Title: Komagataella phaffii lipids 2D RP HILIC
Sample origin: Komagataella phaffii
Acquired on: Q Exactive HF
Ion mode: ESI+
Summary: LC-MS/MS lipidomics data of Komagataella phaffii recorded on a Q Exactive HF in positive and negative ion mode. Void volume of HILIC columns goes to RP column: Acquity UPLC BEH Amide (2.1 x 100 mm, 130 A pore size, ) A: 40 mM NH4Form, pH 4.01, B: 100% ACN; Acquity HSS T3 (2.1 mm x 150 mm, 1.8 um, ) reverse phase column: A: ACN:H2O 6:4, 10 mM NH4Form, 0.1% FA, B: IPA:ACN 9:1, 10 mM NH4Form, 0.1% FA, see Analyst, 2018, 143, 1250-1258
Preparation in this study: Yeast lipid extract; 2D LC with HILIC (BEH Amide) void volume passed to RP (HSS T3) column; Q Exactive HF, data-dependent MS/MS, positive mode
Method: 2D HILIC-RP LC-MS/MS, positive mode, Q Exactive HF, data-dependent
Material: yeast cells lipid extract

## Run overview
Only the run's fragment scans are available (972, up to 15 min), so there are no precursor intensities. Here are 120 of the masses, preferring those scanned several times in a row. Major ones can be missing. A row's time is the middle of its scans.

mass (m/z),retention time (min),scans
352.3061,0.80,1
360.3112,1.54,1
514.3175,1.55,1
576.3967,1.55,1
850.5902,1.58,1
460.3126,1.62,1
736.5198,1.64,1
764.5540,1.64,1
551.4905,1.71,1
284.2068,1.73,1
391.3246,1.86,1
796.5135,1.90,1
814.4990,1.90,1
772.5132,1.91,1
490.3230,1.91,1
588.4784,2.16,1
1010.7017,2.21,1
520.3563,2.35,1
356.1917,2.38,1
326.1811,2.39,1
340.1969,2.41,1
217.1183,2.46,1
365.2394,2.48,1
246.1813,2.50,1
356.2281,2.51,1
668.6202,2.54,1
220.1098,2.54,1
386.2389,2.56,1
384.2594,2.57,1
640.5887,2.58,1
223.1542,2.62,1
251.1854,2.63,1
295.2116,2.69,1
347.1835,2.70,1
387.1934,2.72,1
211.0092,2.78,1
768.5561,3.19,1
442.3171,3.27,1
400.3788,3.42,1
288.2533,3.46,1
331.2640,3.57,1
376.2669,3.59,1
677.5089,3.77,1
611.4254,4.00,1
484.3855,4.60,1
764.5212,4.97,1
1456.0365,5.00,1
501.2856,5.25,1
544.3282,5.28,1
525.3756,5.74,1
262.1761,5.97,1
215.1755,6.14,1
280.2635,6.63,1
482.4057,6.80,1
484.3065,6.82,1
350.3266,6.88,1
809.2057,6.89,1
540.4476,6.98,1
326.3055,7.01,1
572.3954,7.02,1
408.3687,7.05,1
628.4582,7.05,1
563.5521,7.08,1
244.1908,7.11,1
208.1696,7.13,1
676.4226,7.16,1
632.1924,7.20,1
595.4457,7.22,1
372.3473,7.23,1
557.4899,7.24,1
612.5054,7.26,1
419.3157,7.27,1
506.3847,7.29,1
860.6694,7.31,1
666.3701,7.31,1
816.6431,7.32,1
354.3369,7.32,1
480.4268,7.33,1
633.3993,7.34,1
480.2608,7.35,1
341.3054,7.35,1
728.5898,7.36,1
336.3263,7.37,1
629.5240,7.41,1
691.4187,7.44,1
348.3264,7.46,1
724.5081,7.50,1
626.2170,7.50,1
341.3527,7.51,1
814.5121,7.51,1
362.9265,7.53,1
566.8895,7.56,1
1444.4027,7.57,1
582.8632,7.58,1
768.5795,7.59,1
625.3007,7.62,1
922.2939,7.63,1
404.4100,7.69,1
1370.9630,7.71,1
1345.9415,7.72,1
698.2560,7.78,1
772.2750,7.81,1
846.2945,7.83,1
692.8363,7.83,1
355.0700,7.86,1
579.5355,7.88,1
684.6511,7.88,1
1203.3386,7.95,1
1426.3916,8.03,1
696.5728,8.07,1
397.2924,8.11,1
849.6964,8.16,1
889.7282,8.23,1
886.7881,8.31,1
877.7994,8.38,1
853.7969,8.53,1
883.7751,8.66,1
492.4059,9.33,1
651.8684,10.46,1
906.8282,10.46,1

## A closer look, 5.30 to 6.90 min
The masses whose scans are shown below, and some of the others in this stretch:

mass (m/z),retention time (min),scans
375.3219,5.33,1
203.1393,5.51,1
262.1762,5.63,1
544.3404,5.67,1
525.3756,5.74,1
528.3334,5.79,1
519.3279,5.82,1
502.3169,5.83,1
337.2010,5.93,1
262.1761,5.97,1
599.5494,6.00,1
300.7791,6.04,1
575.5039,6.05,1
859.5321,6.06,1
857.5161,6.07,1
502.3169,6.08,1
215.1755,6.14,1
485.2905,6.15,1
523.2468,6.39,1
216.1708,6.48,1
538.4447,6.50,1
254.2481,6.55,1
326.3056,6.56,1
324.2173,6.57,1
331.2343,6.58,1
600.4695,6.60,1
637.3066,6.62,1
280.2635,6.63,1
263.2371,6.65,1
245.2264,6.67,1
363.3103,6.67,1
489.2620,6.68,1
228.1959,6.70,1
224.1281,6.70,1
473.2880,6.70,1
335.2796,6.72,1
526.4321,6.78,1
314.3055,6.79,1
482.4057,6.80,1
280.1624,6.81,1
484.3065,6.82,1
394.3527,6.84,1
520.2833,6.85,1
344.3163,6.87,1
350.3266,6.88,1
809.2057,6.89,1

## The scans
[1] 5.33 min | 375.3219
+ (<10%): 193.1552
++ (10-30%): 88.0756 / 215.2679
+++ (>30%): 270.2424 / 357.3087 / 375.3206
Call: C20H43N2O4+; most likely C20H42N2O4 as [M+H]+. No structure assigned.
Annotated peaks: 375.3206 precursor | 270.2424 C16H32NO2+ loss of C4H11NO2 | 193.1552 C8H21N2O3+ loss of C12H22O | 88.0756 C4H10NO+
Structure candidates for C20H42N2O4 [M+H]+, most likely first: CCCCCCCCCCCC(=O)N(CCO)CCN(CCO)CCO 0.48 | something else 0.52

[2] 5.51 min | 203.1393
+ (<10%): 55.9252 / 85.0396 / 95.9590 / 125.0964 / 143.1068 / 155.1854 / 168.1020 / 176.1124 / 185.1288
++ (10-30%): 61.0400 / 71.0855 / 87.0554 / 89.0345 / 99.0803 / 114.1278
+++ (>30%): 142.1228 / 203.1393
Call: Composition C9H19N2O3+; not identified further.
Annotated peaks: 203.1393 precursor | 185.1288 C9H17N2O2+ loss of H2O | 168.1020 C9H14NO2+ loss of H2O + NH3 | 143.1068 C8H15O2+ loss of CH4N2O | 142.1228 C8H16NO+ loss of CH3NO2 | 125.0964 C8H13O+ loss of CH6N2O2 | 114.1278 C7H16N+ loss of C2H3NO3 | 99.0803 C6H11O+ loss of C3H8N2O2 | 89.0345 C2H5N2O2+ loss of C7H14O | 87.0554 C3H7N2O+ loss of C6H12O2 | 85.0396 C3H5N2O+ loss of C6H14O2 | 71.0855 C5H11+ loss of C4H8N2O3

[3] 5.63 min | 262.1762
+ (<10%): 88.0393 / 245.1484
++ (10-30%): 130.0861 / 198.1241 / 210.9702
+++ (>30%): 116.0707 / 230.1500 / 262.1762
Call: Ion formula probably C11H24N3O4+.
Annotated peaks: 262.1762 precursor | 230.1500 C10H20N3O3+ loss of CH4O | 198.1241 C9H16N3O2+ | 130.0861 C6H12NO2+ loss of C5H12N2O2 | 116.0707 C5H10NO2+ loss of C6H14N2O2 | 88.0393 C3H6NO2+ loss of C8H18N2O2

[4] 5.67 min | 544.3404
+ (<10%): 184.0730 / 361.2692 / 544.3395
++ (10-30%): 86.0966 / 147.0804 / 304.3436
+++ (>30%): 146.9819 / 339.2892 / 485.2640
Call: C26H52NNaO7P+; most likely C26H52NO7P as [M+Na]+. No structure assigned.
Annotated peaks: 544.3395 precursor | 485.2640 C23H43NaO7P+ loss of C3H9N | 147.0804 C10H11O+ | 146.9819 C2H5NaO4P+ | 86.0966 C5H12N+

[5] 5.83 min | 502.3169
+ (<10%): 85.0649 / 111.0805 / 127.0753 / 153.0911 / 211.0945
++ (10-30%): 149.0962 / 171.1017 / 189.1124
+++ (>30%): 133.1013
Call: C29H40O6, [M+NH4]+: c1cc(C2OC(C(O)CO)C3OC(c4ccc(CCC)cc4)OC(CCC)C3O2)ccc1CCC or an isomer (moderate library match).
Annotated peaks: 189.1124 C9H17O4+ | 171.1017 C9H15O3+ | 153.0911 C9H13O2+ | 149.0962 C10H13O+ | 133.1013 C10H13+ | 85.0649 C5H9O+

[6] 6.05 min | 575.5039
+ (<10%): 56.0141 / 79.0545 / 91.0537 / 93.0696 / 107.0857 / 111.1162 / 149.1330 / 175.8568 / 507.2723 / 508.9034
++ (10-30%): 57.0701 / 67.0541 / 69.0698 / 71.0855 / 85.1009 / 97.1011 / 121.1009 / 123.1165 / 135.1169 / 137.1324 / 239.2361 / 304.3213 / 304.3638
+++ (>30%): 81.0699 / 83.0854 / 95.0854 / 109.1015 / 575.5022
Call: C37H67O4+; most likely C37H68O5 as [M+H-H2O]+. No structure assigned.
Annotated peaks: 575.5022 precursor | 239.2361 C16H31O+ | 149.1330 C11H17+ | 137.1324 C10H17+ | 135.1169 C10H15+ | 123.1165 C9H15+ | 121.1009 C9H13+ | 111.1162 C8H15+ | 109.1015 C8H13+ | 107.0857 C8H11+ | 97.1011 C7H13+ | 95.0854 C7H11+ | 93.0696 C7H9+ | 91.0537 C7H7+ | 85.1009 C6H13+ | 83.0854 C6H11+ | 81.0699 C6H9+ | 79.0545 C6H7+ | 71.0855 C5H11+ | 69.0698 C5H9+ | 67.0541 C5H7+ | 57.0701 C4H9+

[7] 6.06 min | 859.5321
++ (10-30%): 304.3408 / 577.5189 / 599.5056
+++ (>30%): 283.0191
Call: C43H81NaO13P+; most likely C43H81O13P as [M+Na]+. No structure assigned. Class: Glycerophospholipids.
Annotated peaks: 599.5056 C39H67O4+ | 283.0191 C6H13NaO9P+

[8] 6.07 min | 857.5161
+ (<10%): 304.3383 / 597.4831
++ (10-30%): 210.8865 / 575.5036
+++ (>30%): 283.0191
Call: C43H79NaO13P+; most likely C43H79O13P as [M+Na]+. No structure assigned.
Annotated peaks: 283.0191 C6H13NaO9P+

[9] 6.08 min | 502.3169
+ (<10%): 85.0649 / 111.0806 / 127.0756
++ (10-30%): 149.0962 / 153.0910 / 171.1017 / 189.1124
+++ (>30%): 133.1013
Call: [M+NH4]+ of C29H40O6; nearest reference c1cc(C2OC(C(O)CO)C3OC(c4ccc(CCC)cc4)OC(CCC)C3O2)ccc1CCC, or a close isomer.
Annotated peaks: 189.1124 C9H17O4+ | 171.1017 C9H15O3+ | 153.0910 C9H13O2+ | 149.0962 C10H13O+ | 133.1013 C10H13+ | 85.0649 C5H9O+

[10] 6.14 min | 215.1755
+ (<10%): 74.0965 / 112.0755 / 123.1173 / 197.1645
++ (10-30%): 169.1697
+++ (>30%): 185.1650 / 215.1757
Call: C11H23N2O2+; most likely C11H22N2O2 as [M+H]+. No structure assigned.
Annotated peaks: 215.1757 precursor | 197.1645 C11H21N2O+ loss of H2O | 185.1650 C10H21N2O+ loss of CH2O | 169.1697 C10H21N2+ loss of CH2O2 | 123.1173 C9H15+ loss of C2H8N2O2 | 112.0755 C6H10NO+ loss of C5H13NO | 74.0965 C4H12N+ loss of C7H11NO2
Structure candidates for C11H22N2O2 [M+H]+, most likely first: CC1(C)CC(NC=O)CC(C)(C)N1CO (in silico) 0.14 | N-(1-methoxy-2,2,6,6-tetramethylpiperidin-4-yl)formamide, CON1C(C)(C)CC(NC=O)CC1(C)C 0.03 | something else 0.83

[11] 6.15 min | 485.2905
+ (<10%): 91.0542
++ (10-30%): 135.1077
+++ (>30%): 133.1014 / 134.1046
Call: Elutes with scan 9, and the two masses fit one molecule, C29H40O6, as [M+NH4]+ there and [M+H]+ here. Tentatively CCCc1ccc(C2OC(C(O)CO)C3OC(c4ccc(CCC)cc4)OC(CCC)C3O2)cc1 or a related isomer (C29H40O6, [M+H]+). This ion alone may not settle the call.
Annotated peaks: 133.1014 C10H13+ | 91.0542 C7H7+

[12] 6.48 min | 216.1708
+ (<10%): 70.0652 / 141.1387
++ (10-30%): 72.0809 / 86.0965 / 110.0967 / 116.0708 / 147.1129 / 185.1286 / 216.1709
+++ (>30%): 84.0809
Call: C10H22N3O2+; most likely C10H21N3O2 as [M+H]+. No structure assigned.
Annotated peaks: 216.1709 precursor | 185.1286 C9H17N2O2+ loss of CH5N | 147.1129 C6H15N2O2+ loss of C4H7N | 141.1387 C8H17N2+ loss of C2H5NO2 | 116.0708 C5H10NO2+ loss of C5H12N2 | 110.0967 C7H12N+ loss of C3H10N2O2 | 86.0965 C5H12N+ loss of C5H10N2O2 | 84.0809 C5H10N+ loss of C5H12N2O2 | 72.0809 C4H10N+ loss of C6H12N2O2 | 70.0652 C4H8N+ loss of C6H14N2O2

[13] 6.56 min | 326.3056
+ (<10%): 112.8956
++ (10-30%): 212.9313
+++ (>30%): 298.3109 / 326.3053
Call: Composition C20H40NO2+; not identified further.
Annotated peaks: 326.3053 precursor | 298.3109 C19H40NO+ loss of CO

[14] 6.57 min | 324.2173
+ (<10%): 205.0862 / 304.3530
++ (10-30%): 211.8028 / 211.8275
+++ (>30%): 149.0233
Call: Composition C18H30NO4+; not identified further. Class: Benzene and substituted derivatives.
Annotated peaks: 149.0233 C8H5O3+

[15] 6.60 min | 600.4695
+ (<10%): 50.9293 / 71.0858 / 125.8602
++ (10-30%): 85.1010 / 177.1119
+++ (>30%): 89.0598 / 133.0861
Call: Likely Polidocanol, CCCCCCCCCCCCOCCOCCOCCOCCOCCOCCOCCOCCOCCO or a close isomer (C30H62O10, [M+NH4]+).
Annotated peaks: 177.1119 C8H17O4+ | 133.0861 C6H13O3+ | 89.0598 C4H9O2+ | 85.1010 C6H13+ | 71.0858 C5H11+

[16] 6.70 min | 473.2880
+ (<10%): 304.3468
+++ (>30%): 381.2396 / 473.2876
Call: Candidate ion formulas, none certain: C26H42NaO6+ 0.13.

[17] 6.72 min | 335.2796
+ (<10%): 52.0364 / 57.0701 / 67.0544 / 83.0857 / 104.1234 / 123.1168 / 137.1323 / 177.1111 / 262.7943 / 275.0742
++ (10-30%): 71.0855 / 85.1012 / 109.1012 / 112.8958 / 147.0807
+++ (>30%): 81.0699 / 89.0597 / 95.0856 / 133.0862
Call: C18H39O5+; most likely C18H38O5 as [M+H]+. No structure assigned. Class: Organooxygen compounds.
Annotated peaks: 137.1323 C10H17+ | 123.1168 C9H15+ | 109.1012 C8H13+ | 95.0856 C7H11+ | 85.1012 C6H13+ | 83.0857 C6H11+ | 81.0699 C6H9+ | 71.0855 C5H11+ | 67.0544 C5H7+ | 57.0701 C4H9+
Structure candidates for C18H38O5 [M+H]+, most likely first: 2-[2-[2-(2-decoxyethoxy)ethoxy]ethoxy]ethanol, CCCCCCCCCCOCCOCCOCCOCCO 0.41 | something else 0.59

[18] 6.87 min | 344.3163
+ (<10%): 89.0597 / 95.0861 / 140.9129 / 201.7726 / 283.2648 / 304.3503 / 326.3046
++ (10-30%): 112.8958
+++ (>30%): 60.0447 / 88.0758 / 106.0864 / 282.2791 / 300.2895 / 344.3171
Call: C20H42NO3+; most likely C20H41NO3 as [M+H]+. No structure assigned.
Annotated peaks: 344.3171 precursor | 326.3046 C20H40NO2+ loss of H2O | 300.2895 C18H38NO2+ loss of C2H4O | 283.2648 C18H35O2+ loss of C2H7NO | 282.2791 C18H36NO+ loss of C2H6O2 | 106.0864 C4H12NO2+ | 95.0861 C7H11+ | 88.0758 C4H10NO+ | 60.0447 C2H6NO+
Structure candidates for C20H41NO3 [M+H]+, most likely first: N,N-bis(2-hydroxyethyl)hexadecanamide, CCCCCCCCCCCCCCCC(=O)N(CCO)CCO 0.29 | CCCCCCCCCCCCCCCC(=O)N(C(C)O)C(C)O (in silico) 0.04 | something else 0.67

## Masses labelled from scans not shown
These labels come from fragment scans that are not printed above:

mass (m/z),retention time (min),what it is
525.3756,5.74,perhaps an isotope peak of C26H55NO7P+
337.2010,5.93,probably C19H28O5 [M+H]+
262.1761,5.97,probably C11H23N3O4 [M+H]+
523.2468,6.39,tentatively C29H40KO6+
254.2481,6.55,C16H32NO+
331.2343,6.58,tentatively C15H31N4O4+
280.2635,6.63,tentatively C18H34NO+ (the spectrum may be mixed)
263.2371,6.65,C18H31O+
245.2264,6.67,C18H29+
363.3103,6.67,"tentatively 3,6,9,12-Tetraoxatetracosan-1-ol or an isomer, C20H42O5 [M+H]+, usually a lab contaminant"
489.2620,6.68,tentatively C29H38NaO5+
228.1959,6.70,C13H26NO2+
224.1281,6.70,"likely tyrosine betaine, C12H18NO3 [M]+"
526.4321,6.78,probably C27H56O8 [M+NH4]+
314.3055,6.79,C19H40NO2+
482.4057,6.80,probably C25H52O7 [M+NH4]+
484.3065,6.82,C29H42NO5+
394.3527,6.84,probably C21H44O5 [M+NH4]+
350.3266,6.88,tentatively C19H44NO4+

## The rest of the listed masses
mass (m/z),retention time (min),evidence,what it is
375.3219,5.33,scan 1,probably C20H42N2O4 [M+H]+
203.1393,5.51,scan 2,C9H19N2O3+
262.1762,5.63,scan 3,tentatively C11H24N3O4+
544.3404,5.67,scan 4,probably C26H52NO7P [M+Na]+
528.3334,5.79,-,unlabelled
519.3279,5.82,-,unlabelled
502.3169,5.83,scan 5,"tentatively CCCc1ccc(C2OC(C(O)CO)C3OC(c4ccc(CCC)cc4)OC(CCC)C3O2)cc1 or an isomer, C29H40O6 [M+NH4]+"
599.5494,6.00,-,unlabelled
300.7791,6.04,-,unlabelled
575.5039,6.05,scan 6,probably C37H68O5 [M+H-H2O]+
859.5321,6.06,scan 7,probably C43H81O13P [M+Na]+
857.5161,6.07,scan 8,probably C43H79O13P [M+Na]+
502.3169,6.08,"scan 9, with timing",probably [M+NH4]+ of the molecule that gives 485.2905 (C29H40O6)
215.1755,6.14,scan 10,probably C11H22N2O2 [M+H]+
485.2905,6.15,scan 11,"tentatively CCCc1ccc(C2OC(C(O)CO)C3OC(c4ccc(CCC)cc4)OC(CCC)C3O2)cc1 or an isomer, C29H40O6 [M+H]+"
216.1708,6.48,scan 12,probably C10H21N3O2 [M+H]+
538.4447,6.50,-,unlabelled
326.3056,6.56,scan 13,C20H40NO2+
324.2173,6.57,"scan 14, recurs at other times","C18H30NO4+ (perhaps background, or a peak's tail)"
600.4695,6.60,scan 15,"likely Polidocanol or an isomer, C30H62O10 [M+NH4]+, usually a lab contaminant"
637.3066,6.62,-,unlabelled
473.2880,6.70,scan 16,unlabelled
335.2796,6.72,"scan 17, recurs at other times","probably C18H38O5 [M+H]+ (perhaps background, or a peak's tail)"
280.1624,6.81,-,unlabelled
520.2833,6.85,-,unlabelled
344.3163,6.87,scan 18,probably C20H41NO3 [M+H]+
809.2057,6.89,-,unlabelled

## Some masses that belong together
- At 6.15 min, 2 masses probably come from one molecule, tentatively CCCc1ccc(C2OC(C(O)CO)C3OC(c4ccc(CCC)cc4)OC(CCC)C3O2)cc1 or an isomer (C29H40O6): 485.2905 [M+H]+ and 502.3169 [M+NH4]+.